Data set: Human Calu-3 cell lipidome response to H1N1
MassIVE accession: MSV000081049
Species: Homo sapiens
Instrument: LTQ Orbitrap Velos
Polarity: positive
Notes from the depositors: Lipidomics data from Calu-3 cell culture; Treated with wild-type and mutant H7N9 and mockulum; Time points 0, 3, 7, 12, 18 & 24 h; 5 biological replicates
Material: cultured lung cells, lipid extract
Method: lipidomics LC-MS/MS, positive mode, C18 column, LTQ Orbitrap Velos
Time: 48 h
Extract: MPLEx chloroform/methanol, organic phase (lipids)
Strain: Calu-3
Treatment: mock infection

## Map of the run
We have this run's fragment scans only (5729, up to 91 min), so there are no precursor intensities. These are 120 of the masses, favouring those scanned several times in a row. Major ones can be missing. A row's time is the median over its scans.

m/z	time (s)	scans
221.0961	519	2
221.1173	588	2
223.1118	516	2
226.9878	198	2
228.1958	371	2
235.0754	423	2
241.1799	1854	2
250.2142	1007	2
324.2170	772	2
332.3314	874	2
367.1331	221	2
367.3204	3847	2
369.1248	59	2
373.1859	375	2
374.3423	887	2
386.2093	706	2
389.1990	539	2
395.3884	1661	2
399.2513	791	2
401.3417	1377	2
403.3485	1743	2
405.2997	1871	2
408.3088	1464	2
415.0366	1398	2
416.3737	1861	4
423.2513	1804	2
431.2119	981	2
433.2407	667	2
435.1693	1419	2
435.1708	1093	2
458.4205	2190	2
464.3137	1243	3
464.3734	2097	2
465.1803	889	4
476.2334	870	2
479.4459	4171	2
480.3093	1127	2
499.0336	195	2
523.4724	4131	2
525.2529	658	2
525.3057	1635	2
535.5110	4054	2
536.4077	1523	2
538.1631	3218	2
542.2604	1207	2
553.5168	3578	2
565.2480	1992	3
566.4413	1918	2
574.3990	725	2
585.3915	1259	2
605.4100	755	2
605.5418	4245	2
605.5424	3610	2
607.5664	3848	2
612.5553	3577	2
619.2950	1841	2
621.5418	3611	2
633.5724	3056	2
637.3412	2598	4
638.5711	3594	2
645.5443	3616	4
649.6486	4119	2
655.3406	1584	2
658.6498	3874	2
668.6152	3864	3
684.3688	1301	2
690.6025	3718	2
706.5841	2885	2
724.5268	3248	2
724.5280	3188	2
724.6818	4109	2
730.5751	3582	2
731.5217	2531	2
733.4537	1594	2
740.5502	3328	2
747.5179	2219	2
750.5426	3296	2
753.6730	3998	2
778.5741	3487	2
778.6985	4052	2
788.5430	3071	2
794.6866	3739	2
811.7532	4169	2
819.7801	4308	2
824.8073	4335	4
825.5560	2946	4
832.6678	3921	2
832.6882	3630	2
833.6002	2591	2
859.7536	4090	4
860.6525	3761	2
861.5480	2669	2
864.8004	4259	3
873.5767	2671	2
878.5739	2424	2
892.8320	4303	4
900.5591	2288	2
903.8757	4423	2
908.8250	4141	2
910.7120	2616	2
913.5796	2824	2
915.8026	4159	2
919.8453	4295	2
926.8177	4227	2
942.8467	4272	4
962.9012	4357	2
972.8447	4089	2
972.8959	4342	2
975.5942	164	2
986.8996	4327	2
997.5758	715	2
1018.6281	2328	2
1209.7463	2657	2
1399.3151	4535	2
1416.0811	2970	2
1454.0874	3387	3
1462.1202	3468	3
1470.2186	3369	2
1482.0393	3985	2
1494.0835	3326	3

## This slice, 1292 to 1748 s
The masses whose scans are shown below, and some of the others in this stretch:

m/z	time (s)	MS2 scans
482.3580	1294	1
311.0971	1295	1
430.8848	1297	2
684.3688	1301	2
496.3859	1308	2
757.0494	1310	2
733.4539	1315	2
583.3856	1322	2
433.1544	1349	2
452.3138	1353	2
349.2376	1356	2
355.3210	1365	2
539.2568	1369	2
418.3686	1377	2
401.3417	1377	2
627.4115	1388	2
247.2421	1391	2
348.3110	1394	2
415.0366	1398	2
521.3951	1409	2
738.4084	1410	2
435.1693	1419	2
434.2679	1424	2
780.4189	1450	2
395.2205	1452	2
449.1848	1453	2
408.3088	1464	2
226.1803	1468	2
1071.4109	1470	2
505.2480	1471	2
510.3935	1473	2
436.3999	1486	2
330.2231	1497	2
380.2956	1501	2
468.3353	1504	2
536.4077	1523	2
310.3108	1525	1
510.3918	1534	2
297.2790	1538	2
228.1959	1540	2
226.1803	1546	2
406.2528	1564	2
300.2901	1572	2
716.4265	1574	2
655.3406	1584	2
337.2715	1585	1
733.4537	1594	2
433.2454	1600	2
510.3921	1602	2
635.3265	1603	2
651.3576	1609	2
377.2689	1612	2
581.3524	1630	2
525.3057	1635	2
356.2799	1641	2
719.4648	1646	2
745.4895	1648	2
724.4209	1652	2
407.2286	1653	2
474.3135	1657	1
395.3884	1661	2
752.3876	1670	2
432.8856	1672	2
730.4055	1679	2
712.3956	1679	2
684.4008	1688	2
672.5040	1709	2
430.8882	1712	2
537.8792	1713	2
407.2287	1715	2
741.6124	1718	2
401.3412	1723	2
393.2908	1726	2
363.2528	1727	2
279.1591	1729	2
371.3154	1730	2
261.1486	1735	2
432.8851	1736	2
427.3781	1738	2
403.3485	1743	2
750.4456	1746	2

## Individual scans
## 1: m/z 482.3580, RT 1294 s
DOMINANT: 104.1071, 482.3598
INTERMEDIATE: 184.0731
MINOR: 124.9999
Likely the lipid LPC O-16:0 (C24H52NO6P, [M+H]+).
Peak assignments: 482.3598 C24H53NO6P+ precursor | 184.0731 C5H15NO4P+ | 104.1071 C5H14NO+

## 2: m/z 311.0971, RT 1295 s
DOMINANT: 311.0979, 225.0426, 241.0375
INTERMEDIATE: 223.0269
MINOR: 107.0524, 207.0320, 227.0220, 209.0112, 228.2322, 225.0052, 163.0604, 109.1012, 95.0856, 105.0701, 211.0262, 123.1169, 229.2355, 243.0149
Reads as siloxane background ion.

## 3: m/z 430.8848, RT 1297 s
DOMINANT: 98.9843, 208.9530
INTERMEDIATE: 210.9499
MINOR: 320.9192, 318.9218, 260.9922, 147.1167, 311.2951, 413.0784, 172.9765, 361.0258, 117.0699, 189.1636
Reads as inorganic or metal-containing ion.

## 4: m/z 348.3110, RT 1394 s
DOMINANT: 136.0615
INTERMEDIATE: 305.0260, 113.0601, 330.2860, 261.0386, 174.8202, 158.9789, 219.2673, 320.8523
Losses from the precursor: C5H7NO3 to 219.2673. By mass alone: 113.0601 C6H9O2+.

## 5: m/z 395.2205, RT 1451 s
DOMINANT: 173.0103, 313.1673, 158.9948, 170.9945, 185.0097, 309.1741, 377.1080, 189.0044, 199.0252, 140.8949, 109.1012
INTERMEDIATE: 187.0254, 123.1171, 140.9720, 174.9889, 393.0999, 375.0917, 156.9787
By mass alone: 123.1171 C9H15+, 109.1012 C8H13+.

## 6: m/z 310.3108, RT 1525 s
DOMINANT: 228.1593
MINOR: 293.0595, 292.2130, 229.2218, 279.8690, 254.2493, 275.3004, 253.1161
Ion formula probably C20H40NO+.

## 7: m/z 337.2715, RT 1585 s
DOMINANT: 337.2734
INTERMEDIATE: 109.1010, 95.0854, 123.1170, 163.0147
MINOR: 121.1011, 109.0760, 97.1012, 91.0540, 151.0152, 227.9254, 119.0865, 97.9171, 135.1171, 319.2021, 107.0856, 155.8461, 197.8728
By mass alone: 135.1171 C10H15+, 123.1170 C9H15+, 121.1011 C9H13+, 109.1010 C8H13+, 109.0760 C6H9N2+, 107.0856 C8H11+, 97.1012 C7H13+, 95.0854 C7H11+, 91.0540 C7H7+. Possible markers: 91.0540 (benzyl or tropylium).

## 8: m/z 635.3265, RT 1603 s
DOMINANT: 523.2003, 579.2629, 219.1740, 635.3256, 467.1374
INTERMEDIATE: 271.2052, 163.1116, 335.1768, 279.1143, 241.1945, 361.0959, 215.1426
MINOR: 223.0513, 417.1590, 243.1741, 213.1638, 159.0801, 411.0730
Losses from the precursor: C4H8 to 579.2629. By mass alone: 163.1116 C11H15O+.

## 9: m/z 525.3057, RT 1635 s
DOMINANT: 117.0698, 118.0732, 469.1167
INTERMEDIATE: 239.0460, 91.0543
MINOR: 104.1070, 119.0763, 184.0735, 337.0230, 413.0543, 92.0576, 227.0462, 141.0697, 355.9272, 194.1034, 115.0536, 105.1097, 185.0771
By mass alone: 117.0698 C9H9+, 104.1070 C5H14NO+, 91.0543 C7H7+.

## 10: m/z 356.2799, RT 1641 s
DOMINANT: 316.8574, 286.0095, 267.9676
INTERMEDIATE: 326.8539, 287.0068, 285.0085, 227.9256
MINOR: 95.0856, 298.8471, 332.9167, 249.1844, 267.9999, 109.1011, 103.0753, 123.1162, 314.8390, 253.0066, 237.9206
Ion formula probably C20H38NO4+. The call may need more than this one scan. Much of the strong signal is not assigned to this ion.

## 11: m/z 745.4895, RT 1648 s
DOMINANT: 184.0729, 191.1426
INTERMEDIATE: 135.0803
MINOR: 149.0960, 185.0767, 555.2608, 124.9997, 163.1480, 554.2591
By mass alone: 149.0960 C10H13O+, 135.0803 C9H11O+. Formula candidates: C35H75N2O10P2+, score 0.38.

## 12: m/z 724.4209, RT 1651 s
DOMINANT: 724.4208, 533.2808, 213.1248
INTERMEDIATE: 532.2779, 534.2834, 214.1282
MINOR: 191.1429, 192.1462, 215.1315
Ion formula probably C42H57N3NaO6+. The selected precursor is its M+2 isotope peak.

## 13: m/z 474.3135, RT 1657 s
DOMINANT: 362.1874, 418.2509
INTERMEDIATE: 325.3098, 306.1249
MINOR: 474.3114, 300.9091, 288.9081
Losses from the precursor: C4H8 to 418.2509. Formula candidates: C28H45NO3P+, score 0.18.

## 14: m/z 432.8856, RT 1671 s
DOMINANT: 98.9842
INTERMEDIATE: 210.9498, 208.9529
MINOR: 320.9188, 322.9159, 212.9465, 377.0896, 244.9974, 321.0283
Reads as inorganic or metal-containing ion.

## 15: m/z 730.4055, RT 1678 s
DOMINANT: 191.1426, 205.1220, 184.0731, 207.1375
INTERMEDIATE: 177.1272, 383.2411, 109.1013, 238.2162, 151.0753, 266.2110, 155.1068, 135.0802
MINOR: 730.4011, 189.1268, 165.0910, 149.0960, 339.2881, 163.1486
By mass alone: 155.1068 C9H15O2+, 149.0960 C10H13O+, 109.1013 C8H13+.

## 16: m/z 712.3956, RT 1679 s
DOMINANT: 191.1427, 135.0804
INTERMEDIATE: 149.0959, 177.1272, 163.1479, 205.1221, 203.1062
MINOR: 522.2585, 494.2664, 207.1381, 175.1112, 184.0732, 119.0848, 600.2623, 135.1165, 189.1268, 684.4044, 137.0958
By mass alone: 163.1479 C12H19+, 135.0804 C9H11O+.

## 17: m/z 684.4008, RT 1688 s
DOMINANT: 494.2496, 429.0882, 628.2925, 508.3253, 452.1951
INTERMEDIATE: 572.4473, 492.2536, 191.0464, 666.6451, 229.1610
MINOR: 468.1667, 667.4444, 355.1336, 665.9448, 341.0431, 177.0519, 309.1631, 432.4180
Reads as siloxane background ion. This scan alone may not settle the call.

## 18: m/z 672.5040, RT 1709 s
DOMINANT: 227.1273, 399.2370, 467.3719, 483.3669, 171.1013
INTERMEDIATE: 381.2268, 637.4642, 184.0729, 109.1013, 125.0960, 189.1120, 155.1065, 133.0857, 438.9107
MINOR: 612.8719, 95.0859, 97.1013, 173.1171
Ion formula probably C37H70NO9+.
Peak assignments: 637.4642 C37H65O8+ (loss of H2O + NH3) | 483.3669 C28H51O6+ (loss of C9H19NO3) | 467.3719 C28H51O5+ | 399.2370 C21H35O7+ | 227.1273 C12H19O4+ | 189.1120 C9H17O4+ | 173.1171 C9H17O3+ | 171.1013 C9H15O3+ | 155.1065 C9H15O2+ | 125.0960 C8H13O+ | 109.1013 C8H13+ | 97.1013 C7H13+ | 95.0859 C7H11+

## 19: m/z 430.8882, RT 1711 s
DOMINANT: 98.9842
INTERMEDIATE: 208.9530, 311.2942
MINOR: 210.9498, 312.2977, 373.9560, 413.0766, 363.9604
Reads as inorganic or metal-containing ion.

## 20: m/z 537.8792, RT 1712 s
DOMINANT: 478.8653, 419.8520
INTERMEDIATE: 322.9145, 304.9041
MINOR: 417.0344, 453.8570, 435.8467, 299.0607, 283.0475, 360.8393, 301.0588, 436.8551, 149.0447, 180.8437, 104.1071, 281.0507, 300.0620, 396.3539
Reads as inorganic or metal-containing ion.

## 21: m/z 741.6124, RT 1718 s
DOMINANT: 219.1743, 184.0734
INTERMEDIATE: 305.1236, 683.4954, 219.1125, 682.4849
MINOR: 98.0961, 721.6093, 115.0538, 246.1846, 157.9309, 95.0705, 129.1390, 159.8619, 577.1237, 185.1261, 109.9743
By mass alone: 129.1390 C7H17N2+, 115.0538 C9H7+, 98.0961 C6H12N+.

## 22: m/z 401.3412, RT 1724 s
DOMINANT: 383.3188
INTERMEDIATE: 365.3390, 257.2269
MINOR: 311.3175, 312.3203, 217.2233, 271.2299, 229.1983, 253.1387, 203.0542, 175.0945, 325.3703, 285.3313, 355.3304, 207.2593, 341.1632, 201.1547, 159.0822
Ion formula probably C27H45O2+. Much of the strong signal is not assigned to this ion.

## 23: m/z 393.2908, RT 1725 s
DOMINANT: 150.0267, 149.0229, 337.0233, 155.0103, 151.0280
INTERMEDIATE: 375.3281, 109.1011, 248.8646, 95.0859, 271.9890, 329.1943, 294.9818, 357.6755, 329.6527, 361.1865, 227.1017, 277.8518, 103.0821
By mass alone: 109.1011 C8H13+, 95.0859 C7H11+.

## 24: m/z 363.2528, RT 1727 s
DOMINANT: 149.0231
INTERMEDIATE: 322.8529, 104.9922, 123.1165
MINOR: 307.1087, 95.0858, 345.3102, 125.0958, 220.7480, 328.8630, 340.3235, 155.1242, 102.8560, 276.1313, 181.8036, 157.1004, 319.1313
[M+H]+ of C22H34O4; a weak lead is Diheptyl phthalate, CCCCCCCOC(=O)c1ccccc1C(=O)OCCCCCCC or something close to it.
Peak assignments: 157.1004 C12H13+ | 149.0231 C8H5O3+ | 125.0958 C8H13O+ | 123.1165 C9H15+ | 95.0858 C7H11+
Structure candidates for C22H34O4 [M+H]+, most likely first: Diheptyl phthalate, CCCCCCCOC(=O)c1ccccc1C(=O)OCCCCCCC, p=10% | Diisoheptyl phthalate, CC(C)CCCCOC(=O)c1ccccc1C(=O)OCCCCC(C)C, p=7% | 2-tetradecoxycarbonylbenzoic acid, CCCCCCCCCCCCCCOC(=O)c1ccccc1C(=O)O, p=4% | diheptan-3-yl benzene-1,2-dicarboxylate, CCCCC(CC)OC(=O)c1ccccc1C(=O)OC(CC)CCCC, p=3% | 2-(12-methyltridecoxycarbonyl)benzoic acid, CC(C)CCCCCCCCCCCOC(=O)c1ccccc1C(=O)O, p=3% | something else, p=73%

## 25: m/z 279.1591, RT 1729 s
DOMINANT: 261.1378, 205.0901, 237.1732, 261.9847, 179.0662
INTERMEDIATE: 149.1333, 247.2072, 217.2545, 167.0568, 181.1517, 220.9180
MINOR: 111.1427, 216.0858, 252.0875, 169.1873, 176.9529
Ion formula probably C16H23O4+.

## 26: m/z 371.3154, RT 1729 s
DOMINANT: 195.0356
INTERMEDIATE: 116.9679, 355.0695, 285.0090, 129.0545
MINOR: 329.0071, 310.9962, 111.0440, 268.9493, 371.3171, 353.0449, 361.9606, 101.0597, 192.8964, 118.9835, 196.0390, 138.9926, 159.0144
Ion formula C22H43O4+; adduct and structure open. This scan alone may not settle the call. Much of the strong signal is not assigned to this ion.

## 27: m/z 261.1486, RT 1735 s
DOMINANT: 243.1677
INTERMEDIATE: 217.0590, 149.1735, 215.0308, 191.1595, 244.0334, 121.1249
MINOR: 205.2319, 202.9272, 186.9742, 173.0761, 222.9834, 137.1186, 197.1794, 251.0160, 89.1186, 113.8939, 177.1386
Ion formula probably C16H21O3+. Another ion of the same compound would help confirm this. Much of the strong signal is not assigned to this ion.

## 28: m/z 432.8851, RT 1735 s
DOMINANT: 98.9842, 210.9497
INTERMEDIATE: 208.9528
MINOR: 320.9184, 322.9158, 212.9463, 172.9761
Reads as inorganic or metal-containing ion.

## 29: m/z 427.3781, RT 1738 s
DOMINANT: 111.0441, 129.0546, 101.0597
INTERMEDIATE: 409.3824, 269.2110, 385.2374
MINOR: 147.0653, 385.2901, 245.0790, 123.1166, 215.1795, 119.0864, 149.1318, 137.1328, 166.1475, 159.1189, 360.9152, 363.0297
Likely formula C26H50O4 ([M+H]+, ion C26H51O4+). Class: Fatty Acyls.
Peak assignments: 269.2110 C16H29O3+ (loss of C10H22O) | 147.0653 C6H11O4+ | 129.0546 C6H9O3+ | 123.1166 C9H15+ | 111.0441 C6H7O2+ | 101.0597 C5H9O2+
Structure candidates for C26H50O4 [M+H]+, most likely first: bis(8-methylnonyl) hexanedioate, CC(C)CCCCCCCOC(=O)CCCCC(=O)OCCCCCCCC(C)C, p=21% | didecyl hexanedioate, CCCCCCCCCCOC(=O)CCCCC(=O)OCCCCCCCCCC, p=8% | bis(5-methyl-2-propan-2-ylhexyl) hexanedioate, CC(C)CCC(COC(=O)CCCCC(=O)OCC(CCC(C)C)C(C)C)C(C)C, p=3% | something else, p=68%

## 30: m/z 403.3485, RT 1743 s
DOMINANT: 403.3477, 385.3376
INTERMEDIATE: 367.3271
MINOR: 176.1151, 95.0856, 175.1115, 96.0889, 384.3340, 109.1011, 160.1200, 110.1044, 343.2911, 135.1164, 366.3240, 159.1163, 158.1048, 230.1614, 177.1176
Losses from the precursor: H2O to 385.3376, 2 H2O to 367.3271. By mass alone: 159.1163 C12H15+, 135.1164 C10H15+, 109.1011 C8H13+, 95.0856 C7H11+.

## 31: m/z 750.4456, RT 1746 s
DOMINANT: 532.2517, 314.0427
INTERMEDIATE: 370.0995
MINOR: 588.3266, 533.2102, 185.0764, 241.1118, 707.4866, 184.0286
Likely formula C44H61N3O6 ([M+Na]+, ion C44H61N3NaO6+). This scan alone may not settle the call.
Peak assignments: 588.3266 C34H47NNaO6+ (loss of C10H14N2) | 532.2517 C29H37N2NaO6+• | 370.0995 C16H17N3NaO6+ | 314.0427 C17H9NNaO4+
Structure candidates for C44H61N3O6 [M+Na]+, most likely first: CC(C)(C)c1cc(Cn2c(=O)n(Cc3cc(C(C)(C)C)c(O)c(C(C)(C)C)c3)c(=O)n(Cc3cc(C(C)(C)C)c(O)c(C(C)(C)C)c3)c2=O)ccc1O, p=17% | something else, p=83%

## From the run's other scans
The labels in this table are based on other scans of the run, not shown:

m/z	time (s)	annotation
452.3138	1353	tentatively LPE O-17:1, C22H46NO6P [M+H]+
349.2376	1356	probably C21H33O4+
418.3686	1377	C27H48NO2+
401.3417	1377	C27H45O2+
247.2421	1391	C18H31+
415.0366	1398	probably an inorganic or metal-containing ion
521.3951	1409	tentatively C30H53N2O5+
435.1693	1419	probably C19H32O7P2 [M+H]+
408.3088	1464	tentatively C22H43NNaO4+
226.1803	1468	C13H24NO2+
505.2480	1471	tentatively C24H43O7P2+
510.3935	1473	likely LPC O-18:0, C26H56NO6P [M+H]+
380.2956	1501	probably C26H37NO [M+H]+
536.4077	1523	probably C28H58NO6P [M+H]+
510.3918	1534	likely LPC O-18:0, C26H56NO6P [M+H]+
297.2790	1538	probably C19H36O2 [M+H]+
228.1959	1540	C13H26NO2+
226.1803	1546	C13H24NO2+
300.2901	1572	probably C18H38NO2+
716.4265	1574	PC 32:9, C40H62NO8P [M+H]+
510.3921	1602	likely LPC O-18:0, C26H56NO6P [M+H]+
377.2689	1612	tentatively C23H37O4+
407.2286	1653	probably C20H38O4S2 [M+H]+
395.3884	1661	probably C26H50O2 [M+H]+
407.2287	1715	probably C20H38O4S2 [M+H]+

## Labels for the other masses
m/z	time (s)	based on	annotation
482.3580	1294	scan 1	likely LPC O-16:0, C24H52NO6P [M+H]+
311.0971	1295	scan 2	probably a siloxane background ion
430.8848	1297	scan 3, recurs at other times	probably an inorganic or metal-containing ion (perhaps background, or a peak's tail)
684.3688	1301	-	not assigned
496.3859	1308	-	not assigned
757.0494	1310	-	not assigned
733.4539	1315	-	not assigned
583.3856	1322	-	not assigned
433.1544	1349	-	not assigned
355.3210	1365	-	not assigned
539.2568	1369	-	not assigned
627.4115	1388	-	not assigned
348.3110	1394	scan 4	not assigned
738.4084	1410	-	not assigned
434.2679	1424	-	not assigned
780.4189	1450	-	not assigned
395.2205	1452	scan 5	not assigned
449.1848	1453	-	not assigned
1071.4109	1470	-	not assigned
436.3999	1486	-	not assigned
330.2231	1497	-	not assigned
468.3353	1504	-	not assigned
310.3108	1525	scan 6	tentatively C20H40NO+
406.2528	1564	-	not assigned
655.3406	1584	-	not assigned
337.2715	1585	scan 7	not assigned
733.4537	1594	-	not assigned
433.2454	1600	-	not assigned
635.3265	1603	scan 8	not assigned
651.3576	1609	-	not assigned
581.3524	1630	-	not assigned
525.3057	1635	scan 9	not assigned
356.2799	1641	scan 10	tentatively C20H38NO4+ (the spectrum may be mixed)
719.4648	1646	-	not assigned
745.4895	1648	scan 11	not assigned
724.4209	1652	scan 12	perhaps an isotope peak of C42H57N3NaO6+
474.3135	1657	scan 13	not assigned
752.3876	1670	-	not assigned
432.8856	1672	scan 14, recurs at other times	probably an inorganic or metal-containing ion (perhaps background, or a peak's tail)
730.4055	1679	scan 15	not assigned
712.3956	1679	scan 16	not assigned
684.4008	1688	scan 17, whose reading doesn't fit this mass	not assigned
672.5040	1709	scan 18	tentatively C37H70NO9+
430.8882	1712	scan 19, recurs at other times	probably an inorganic or metal-containing ion (perhaps background, or a peak's tail)
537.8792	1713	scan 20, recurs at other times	probably an inorganic or metal-containing ion (perhaps background, or a peak's tail)
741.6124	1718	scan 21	not assigned
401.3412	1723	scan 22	tentatively C27H45O2+ (the spectrum may be mixed)
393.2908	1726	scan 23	not assigned
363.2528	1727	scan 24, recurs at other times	tentatively Diheptyl phthalate or an isomer, C22H34O4 [M+H]+, usually a lab contaminant (perhaps background, or a peak's tail)
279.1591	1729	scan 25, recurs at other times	tentatively C16H23O4+ (perhaps background, or a peak's tail)
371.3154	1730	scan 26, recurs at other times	probably C22H43O4+ (the spectrum may be mixed) (perhaps background, or a peak's tail)
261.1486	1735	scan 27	tentatively C16H21O3+ (the spectrum may be mixed)
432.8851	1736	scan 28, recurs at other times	probably an inorganic or metal-containing ion (perhaps background, or a peak's tail)
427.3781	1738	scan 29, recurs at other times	probably C26H50O4 [M+H]+ (perhaps background, or a peak's tail)
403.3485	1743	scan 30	not assigned
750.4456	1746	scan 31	probably C44H61N3O6 [M+Na]+